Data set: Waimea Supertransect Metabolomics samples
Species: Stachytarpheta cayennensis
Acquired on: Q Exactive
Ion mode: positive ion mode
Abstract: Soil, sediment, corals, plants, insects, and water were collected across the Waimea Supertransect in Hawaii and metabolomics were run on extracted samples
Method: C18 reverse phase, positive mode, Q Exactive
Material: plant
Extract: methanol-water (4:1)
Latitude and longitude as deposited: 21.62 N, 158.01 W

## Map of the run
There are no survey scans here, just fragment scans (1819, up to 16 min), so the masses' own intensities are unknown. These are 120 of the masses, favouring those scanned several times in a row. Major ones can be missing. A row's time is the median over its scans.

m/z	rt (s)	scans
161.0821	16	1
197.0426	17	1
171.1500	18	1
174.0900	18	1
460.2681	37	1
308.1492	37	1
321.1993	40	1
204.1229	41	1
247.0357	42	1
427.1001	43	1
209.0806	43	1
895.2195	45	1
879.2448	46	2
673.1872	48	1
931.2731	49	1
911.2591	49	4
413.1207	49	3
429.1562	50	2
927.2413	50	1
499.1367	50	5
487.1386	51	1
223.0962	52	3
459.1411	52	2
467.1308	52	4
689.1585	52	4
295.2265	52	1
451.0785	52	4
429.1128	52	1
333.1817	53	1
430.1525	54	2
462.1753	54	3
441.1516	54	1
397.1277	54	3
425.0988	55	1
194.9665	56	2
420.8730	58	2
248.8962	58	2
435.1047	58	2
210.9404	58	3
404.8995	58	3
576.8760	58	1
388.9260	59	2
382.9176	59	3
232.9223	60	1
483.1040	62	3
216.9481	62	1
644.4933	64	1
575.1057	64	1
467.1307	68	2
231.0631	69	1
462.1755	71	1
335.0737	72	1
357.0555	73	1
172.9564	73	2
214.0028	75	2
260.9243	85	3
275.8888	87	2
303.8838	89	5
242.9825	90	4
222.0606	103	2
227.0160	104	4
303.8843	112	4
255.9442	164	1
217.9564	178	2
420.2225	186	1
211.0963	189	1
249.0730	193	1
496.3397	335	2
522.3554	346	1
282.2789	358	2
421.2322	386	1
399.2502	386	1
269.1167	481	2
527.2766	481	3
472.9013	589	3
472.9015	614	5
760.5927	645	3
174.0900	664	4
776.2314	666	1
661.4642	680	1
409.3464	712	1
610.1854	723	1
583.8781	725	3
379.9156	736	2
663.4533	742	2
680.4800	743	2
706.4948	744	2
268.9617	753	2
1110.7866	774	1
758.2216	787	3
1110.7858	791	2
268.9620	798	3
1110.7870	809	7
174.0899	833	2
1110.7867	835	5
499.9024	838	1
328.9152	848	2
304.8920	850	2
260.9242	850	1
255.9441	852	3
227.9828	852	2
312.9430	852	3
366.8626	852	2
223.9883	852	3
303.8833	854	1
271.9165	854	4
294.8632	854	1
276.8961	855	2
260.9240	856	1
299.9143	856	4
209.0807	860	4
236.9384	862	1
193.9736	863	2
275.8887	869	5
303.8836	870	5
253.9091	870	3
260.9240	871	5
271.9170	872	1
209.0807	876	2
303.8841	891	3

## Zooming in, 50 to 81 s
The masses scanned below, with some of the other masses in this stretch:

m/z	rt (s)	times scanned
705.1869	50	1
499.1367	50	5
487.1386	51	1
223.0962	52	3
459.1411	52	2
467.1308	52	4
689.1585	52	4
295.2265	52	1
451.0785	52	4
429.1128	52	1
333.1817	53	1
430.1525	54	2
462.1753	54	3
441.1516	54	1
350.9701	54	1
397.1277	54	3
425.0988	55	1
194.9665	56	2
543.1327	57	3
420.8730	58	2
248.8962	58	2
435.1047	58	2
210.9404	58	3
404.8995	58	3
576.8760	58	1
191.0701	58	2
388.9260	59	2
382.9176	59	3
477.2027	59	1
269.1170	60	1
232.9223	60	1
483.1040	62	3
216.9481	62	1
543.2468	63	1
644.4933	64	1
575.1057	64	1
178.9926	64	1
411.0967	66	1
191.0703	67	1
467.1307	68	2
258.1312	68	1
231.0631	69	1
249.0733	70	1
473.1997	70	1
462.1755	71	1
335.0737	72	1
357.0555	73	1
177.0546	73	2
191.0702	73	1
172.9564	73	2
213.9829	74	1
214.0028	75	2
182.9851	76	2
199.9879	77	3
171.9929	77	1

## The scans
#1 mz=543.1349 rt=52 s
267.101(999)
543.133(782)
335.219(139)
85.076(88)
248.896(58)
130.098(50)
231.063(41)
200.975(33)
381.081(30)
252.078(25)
No confident formula. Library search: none.

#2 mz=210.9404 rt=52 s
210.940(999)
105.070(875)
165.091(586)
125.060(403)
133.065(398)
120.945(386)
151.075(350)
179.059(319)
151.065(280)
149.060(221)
No confident formula. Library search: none.

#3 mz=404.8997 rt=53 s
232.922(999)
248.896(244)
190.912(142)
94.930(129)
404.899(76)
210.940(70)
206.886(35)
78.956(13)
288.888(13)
Reads as inorganic or metal-containing ion.

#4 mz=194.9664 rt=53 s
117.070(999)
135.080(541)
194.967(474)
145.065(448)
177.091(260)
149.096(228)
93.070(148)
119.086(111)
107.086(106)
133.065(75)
No confident formula. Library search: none.

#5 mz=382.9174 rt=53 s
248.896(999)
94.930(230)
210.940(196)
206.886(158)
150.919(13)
Reads as inorganic or metal-containing ion.

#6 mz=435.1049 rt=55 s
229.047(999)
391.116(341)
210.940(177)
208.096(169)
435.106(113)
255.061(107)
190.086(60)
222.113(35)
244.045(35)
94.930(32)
Tentative composition C22H20NaO8+.
Peak formulas, by exact mass:
229.047 C11H10NaO4+
391.116 C21H20NaO6+
435.106 C22H20NaO8+ (precursor)

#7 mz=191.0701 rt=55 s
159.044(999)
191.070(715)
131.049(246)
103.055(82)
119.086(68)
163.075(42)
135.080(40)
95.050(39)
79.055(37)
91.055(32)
Composition C11H11O3+; not identified further.
Peak formulas, by exact mass:
103.055 C8H7+
119.086 C9H11+
131.049 C9H7O+
135.080 C9H11O+
159.044 C10H7O2+
163.075 C10H11O2+
191.070 C11H11O3+ (precursor)

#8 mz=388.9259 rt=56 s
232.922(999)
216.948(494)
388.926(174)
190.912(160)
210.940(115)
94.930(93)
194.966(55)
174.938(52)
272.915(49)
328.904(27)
Reads as inorganic or metal-containing ion.

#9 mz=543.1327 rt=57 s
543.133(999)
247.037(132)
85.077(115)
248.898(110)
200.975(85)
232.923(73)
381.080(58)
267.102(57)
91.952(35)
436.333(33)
Mass differences fit C6H10O5 to 381.080. No confident formula. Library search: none.

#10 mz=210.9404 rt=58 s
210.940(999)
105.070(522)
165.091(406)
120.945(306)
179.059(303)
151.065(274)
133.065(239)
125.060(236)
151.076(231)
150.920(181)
Mass differences fit C2H4O2 to 150.920. No confident formula. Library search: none.

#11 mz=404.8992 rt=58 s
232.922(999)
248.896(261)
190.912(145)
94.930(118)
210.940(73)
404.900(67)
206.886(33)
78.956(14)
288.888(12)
Reads as inorganic or metal-containing ion.

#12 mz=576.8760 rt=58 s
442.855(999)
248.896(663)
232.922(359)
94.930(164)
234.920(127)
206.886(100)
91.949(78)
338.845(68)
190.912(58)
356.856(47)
Reads as inorganic or metal-containing ion.

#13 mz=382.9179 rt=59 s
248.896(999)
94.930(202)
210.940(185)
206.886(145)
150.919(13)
Reads as inorganic or metal-containing ion.

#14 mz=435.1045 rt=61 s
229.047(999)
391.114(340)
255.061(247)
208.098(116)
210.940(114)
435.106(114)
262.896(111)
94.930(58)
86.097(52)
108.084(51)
Tentative composition C22H20NaO8+.
Peak formulas, by exact mass:
229.047 C11H10NaO4+
435.106 C22H20NaO8+ (precursor)

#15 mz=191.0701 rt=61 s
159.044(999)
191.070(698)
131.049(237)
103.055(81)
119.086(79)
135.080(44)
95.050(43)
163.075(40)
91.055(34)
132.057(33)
Composition C11H11O3+; not identified further.
Peak formulas, by exact mass:
95.050 C6H7O+
103.055 C8H7+
119.086 C9H11+
131.049 C9H7O+
135.080 C9H11O+
159.044 C10H7O2+
163.075 C10H11O2+
191.070 C11H11O3+ (precursor)

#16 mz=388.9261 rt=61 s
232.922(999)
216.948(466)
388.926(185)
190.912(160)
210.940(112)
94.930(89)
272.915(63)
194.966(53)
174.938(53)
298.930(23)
Reads as inorganic or metal-containing ion.

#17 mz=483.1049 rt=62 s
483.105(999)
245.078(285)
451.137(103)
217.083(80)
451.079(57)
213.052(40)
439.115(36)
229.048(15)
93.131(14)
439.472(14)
Tentative composition C23H24KO9+. This ion alone may not settle the call.

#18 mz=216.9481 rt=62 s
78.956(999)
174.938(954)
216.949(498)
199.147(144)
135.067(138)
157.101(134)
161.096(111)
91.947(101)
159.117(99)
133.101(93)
Tentative composition C9H3ClNaOS+.

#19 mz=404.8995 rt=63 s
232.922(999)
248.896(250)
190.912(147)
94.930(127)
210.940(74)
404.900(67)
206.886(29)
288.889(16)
Reads as inorganic or metal-containing ion.

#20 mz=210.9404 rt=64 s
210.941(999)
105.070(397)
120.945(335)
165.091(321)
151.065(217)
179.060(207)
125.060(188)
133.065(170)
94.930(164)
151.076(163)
No confident formula. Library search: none.

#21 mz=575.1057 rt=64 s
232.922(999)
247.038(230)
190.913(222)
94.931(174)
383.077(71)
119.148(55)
Reads as inorganic or metal-containing ion.

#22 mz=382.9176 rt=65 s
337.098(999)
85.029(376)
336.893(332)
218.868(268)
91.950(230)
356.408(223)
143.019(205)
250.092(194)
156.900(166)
Reads as inorganic or metal-containing ion. A better scan would help confirm this.

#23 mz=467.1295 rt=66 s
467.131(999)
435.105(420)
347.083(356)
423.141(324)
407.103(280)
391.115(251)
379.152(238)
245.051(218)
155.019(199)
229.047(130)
C23H24NaO9+; most likely C23H24O9 as [M+Na]+. No structure assigned. A better scan would help confirm this.
Peak formulas, by exact mass:
229.047 C11H10NaO4+
379.152 C21H24NaO5+
391.115 C21H20NaO6+
423.141 C22H24NaO7+
435.105 C22H20NaO8+
467.131 C23H24NaO9+ (precursor)

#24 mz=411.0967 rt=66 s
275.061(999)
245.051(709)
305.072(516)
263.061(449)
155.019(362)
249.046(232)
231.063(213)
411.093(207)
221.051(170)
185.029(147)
Mass differences fit C6H10O5 to 249.046. Ranked ion formulas (unconfirmed): C16H19N4O7S+, score 0.75. The first would be C16H18N4O7S as [M+H]+. Assuming C16H19N4O7S+: assigned product ions: 305.072 C13H13N4O3S+, 275.061 C12H11N4O2S+, 263.061 C11H11N4O2S+, 249.046 C10H9N4O2S+, 245.051 C11H9N4OS+, 231.063 C8H11N2O6+. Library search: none.

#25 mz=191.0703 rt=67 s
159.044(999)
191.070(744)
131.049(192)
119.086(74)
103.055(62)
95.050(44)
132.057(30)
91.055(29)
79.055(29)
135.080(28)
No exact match. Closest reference: Sinapyl alcohol, COc1cc(C=CCO)cc(OC)c1O ([M+H-H2O]+ 193.0859), shifted by -2.0157 (-H2). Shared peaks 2, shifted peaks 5. Ion formula C11H11O3+. Treat the relationship as a lead only.
Peak formulas, by exact mass:
79.055 C6H7+
91.055 C7H7+
95.050 C6H7O+
103.055 C8H7+
119.086 C9H11+
131.049 C9H7O+
135.080 C9H11O+
159.044 C10H7O2+
191.070 C11H11O3+ (precursor)

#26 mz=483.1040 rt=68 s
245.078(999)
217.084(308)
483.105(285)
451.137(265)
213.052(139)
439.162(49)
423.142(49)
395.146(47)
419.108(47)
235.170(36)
Tentative composition C23H24KO9+. This ion alone may not settle the call.

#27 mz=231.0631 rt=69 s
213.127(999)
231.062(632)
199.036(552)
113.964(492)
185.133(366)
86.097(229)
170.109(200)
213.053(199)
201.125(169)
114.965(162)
Mass differences fit H2O to 213.053. No confident formula. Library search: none.

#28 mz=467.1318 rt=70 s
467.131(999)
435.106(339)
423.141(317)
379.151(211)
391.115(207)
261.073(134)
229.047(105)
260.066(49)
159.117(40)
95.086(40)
C23H24NaO9+; most likely C23H24O9 as [M+Na]+. No structure assigned.
Peak formulas, by exact mass:
95.086 C7H11+
159.117 C12H15+
229.047 C11H10NaO4+
260.066 C12H13NaO5+•
261.073 C12H14NaO5+
391.115 C21H20NaO6+
423.141 C22H24NaO7+
435.106 C22H20NaO8+
467.131 C23H24NaO9+ (precursor)

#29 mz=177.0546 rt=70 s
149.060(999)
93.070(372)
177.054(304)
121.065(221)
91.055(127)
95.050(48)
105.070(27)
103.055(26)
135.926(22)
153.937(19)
Composition C10H9O3+; not identified further.
Peak formulas, by exact mass:
91.055 C7H7+
93.070 C7H9+
95.050 C6H7O+
121.065 C8H9O+
149.060 C9H9O2+
177.054 C10H9O3+ (precursor)

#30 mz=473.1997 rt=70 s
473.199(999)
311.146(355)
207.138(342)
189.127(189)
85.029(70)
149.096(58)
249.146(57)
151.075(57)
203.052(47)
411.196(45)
C20H34NaO11+; most likely C20H34O11 as [M+Na]+. No structure assigned.
Peak formulas, by exact mass:
85.029 C4H5O2+
149.096 C10H13O+
151.075 C9H11O2+
189.127 C13H17O+
203.052 C6H12NaO6+
207.138 C13H19O2+
473.199 C20H34NaO11+ (precursor)

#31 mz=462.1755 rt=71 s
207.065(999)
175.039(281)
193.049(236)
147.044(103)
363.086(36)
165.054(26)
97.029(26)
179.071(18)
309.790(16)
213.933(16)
Elutes with scan 23, and together they fit one molecule, C23H24O9, as [M+Na]+ there and [M+NH4]+ here. So this ion is probably C23H28NO9+.
Peak formulas, by exact mass:
147.044 C9H7O2+
175.039 C10H7O3+
193.049 C10H9O4+
207.065 C11H11O4+

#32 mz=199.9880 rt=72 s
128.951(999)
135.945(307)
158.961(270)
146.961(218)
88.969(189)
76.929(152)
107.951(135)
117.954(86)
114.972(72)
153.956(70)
Reads as inorganic or metal-containing ion.

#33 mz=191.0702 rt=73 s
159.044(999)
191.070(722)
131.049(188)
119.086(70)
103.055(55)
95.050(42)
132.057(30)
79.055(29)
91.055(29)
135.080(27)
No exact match. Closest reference: Sinapyl alcohol, COc1cc(C=CCO)cc(OC)c1O ([M+H-H2O]+ 193.0859), shifted by -2.0157 (-H2). 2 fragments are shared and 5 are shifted. Ion formula C11H11O3+. The scaffold is a hypothesis.
Peak formulas, by exact mass:
79.055 C6H7+
91.055 C7H7+
95.050 C6H7O+
103.055 C8H7+
119.086 C9H11+
131.049 C9H7O+
135.080 C9H11O+
159.044 C10H7O2+
191.070 C11H11O3+ (precursor)

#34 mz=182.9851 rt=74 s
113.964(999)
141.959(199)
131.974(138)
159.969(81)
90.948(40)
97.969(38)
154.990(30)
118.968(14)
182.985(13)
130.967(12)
Reads as inorganic or metal-containing ion.

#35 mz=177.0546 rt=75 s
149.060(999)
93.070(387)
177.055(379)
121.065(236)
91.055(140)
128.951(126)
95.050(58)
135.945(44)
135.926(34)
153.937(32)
Composition C10H9O3+; not identified further.
Peak formulas, by exact mass:
91.055 C7H7+
93.070 C7H9+
95.050 C6H7O+
121.065 C8H9O+
149.060 C9H9O2+
177.055 C10H9O3+ (precursor)

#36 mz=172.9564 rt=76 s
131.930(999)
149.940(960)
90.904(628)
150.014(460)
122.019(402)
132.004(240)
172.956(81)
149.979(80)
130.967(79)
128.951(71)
Reads as inorganic or metal-containing ion.

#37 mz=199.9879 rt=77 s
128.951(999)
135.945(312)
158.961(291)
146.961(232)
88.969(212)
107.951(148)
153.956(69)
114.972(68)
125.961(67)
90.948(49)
Reads as inorganic or metal-containing ion.

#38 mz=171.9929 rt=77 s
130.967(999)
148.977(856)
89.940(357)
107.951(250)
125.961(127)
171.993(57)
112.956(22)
Reads as inorganic or metal-containing ion.

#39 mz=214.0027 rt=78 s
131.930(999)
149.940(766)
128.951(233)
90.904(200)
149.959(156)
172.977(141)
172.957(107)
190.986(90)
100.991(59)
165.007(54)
Reads as inorganic or metal-containing ion.

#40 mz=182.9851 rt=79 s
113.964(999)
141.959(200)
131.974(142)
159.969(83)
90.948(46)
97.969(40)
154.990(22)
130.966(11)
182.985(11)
Reads as inorganic or metal-containing ion.

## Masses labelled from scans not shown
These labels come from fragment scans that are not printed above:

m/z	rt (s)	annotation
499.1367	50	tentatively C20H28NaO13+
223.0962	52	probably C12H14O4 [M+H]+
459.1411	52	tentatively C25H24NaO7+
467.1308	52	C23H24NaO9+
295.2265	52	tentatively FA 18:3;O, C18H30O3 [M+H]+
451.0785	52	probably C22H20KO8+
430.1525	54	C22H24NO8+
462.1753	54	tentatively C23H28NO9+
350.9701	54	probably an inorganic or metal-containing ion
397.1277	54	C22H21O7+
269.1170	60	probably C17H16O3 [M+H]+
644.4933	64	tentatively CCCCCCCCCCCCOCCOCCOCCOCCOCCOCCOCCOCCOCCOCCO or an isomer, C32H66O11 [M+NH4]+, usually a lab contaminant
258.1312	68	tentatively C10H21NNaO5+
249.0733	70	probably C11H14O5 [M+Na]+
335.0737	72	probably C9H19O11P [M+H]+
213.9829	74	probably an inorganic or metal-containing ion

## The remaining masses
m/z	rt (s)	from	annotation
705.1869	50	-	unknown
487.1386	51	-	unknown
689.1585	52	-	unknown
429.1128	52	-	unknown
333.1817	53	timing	probably [M+K]+ of the molecule that gives 295.2265 (tentatively FA 18:3;O)
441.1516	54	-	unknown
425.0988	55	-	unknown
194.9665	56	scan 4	unknown
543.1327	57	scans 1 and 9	unknown
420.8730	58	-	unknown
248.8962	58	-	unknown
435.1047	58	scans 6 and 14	tentatively C22H20NaO8+
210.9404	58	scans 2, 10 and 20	unknown
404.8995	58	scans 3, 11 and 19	probably an inorganic or metal-containing ion
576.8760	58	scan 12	probably an inorganic or metal-containing ion
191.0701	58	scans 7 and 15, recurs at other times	C11H11O3+ (perhaps background, or a peak's tail)
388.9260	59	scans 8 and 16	probably an inorganic or metal-containing ion
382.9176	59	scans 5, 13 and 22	probably an inorganic or metal-containing ion
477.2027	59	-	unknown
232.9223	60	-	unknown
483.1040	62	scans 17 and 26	tentatively C23H24KO9+
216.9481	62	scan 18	tentatively C9H3ClNaOS+
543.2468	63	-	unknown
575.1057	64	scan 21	probably an inorganic or metal-containing ion
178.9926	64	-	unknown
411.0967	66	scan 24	unknown
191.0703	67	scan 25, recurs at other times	C11H11O3+ (perhaps background, or a peak's tail)
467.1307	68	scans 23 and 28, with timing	probably [M+Na]+ of the molecule that gives 462.1755 (C23H24O9)
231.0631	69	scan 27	unknown
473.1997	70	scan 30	probably C20H34O11 [M+Na]+
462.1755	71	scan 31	probably C23H24O9 [M+NH4]+
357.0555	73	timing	probably [M+Na]+ of the molecule that gives 335.0737 (C9H19O11P)
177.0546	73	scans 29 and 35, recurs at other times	C10H9O3+ (perhaps background, or a peak's tail)
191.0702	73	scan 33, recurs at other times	C11H11O3+ (perhaps background, or a peak's tail)
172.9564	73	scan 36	probably an inorganic or metal-containing ion
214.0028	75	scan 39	probably an inorganic or metal-containing ion
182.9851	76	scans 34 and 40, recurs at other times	probably an inorganic or metal-containing ion (perhaps background, or a peak's tail)
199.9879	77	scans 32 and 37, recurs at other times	probably an inorganic or metal-containing ion (perhaps background, or a peak's tail)
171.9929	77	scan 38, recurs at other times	probably an inorganic or metal-containing ion (perhaps background, or a peak's tail)

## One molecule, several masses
- At 52 s, 2 masses probably come from one molecule, tentatively FA 18:3;O (C18H30O3): 295.2265 [M+H]+ and 333.1817 [M+K]+.
- At 71 s, 2 masses probably come from one molecule, C23H24O9: 462.1755 [M+NH4]+ and 467.1307 [M+Na]+.
- At 72 s, 2 masses probably come from one molecule, C9H19O11P: 335.0737 [M+H]+ and 357.0555 [M+Na]+.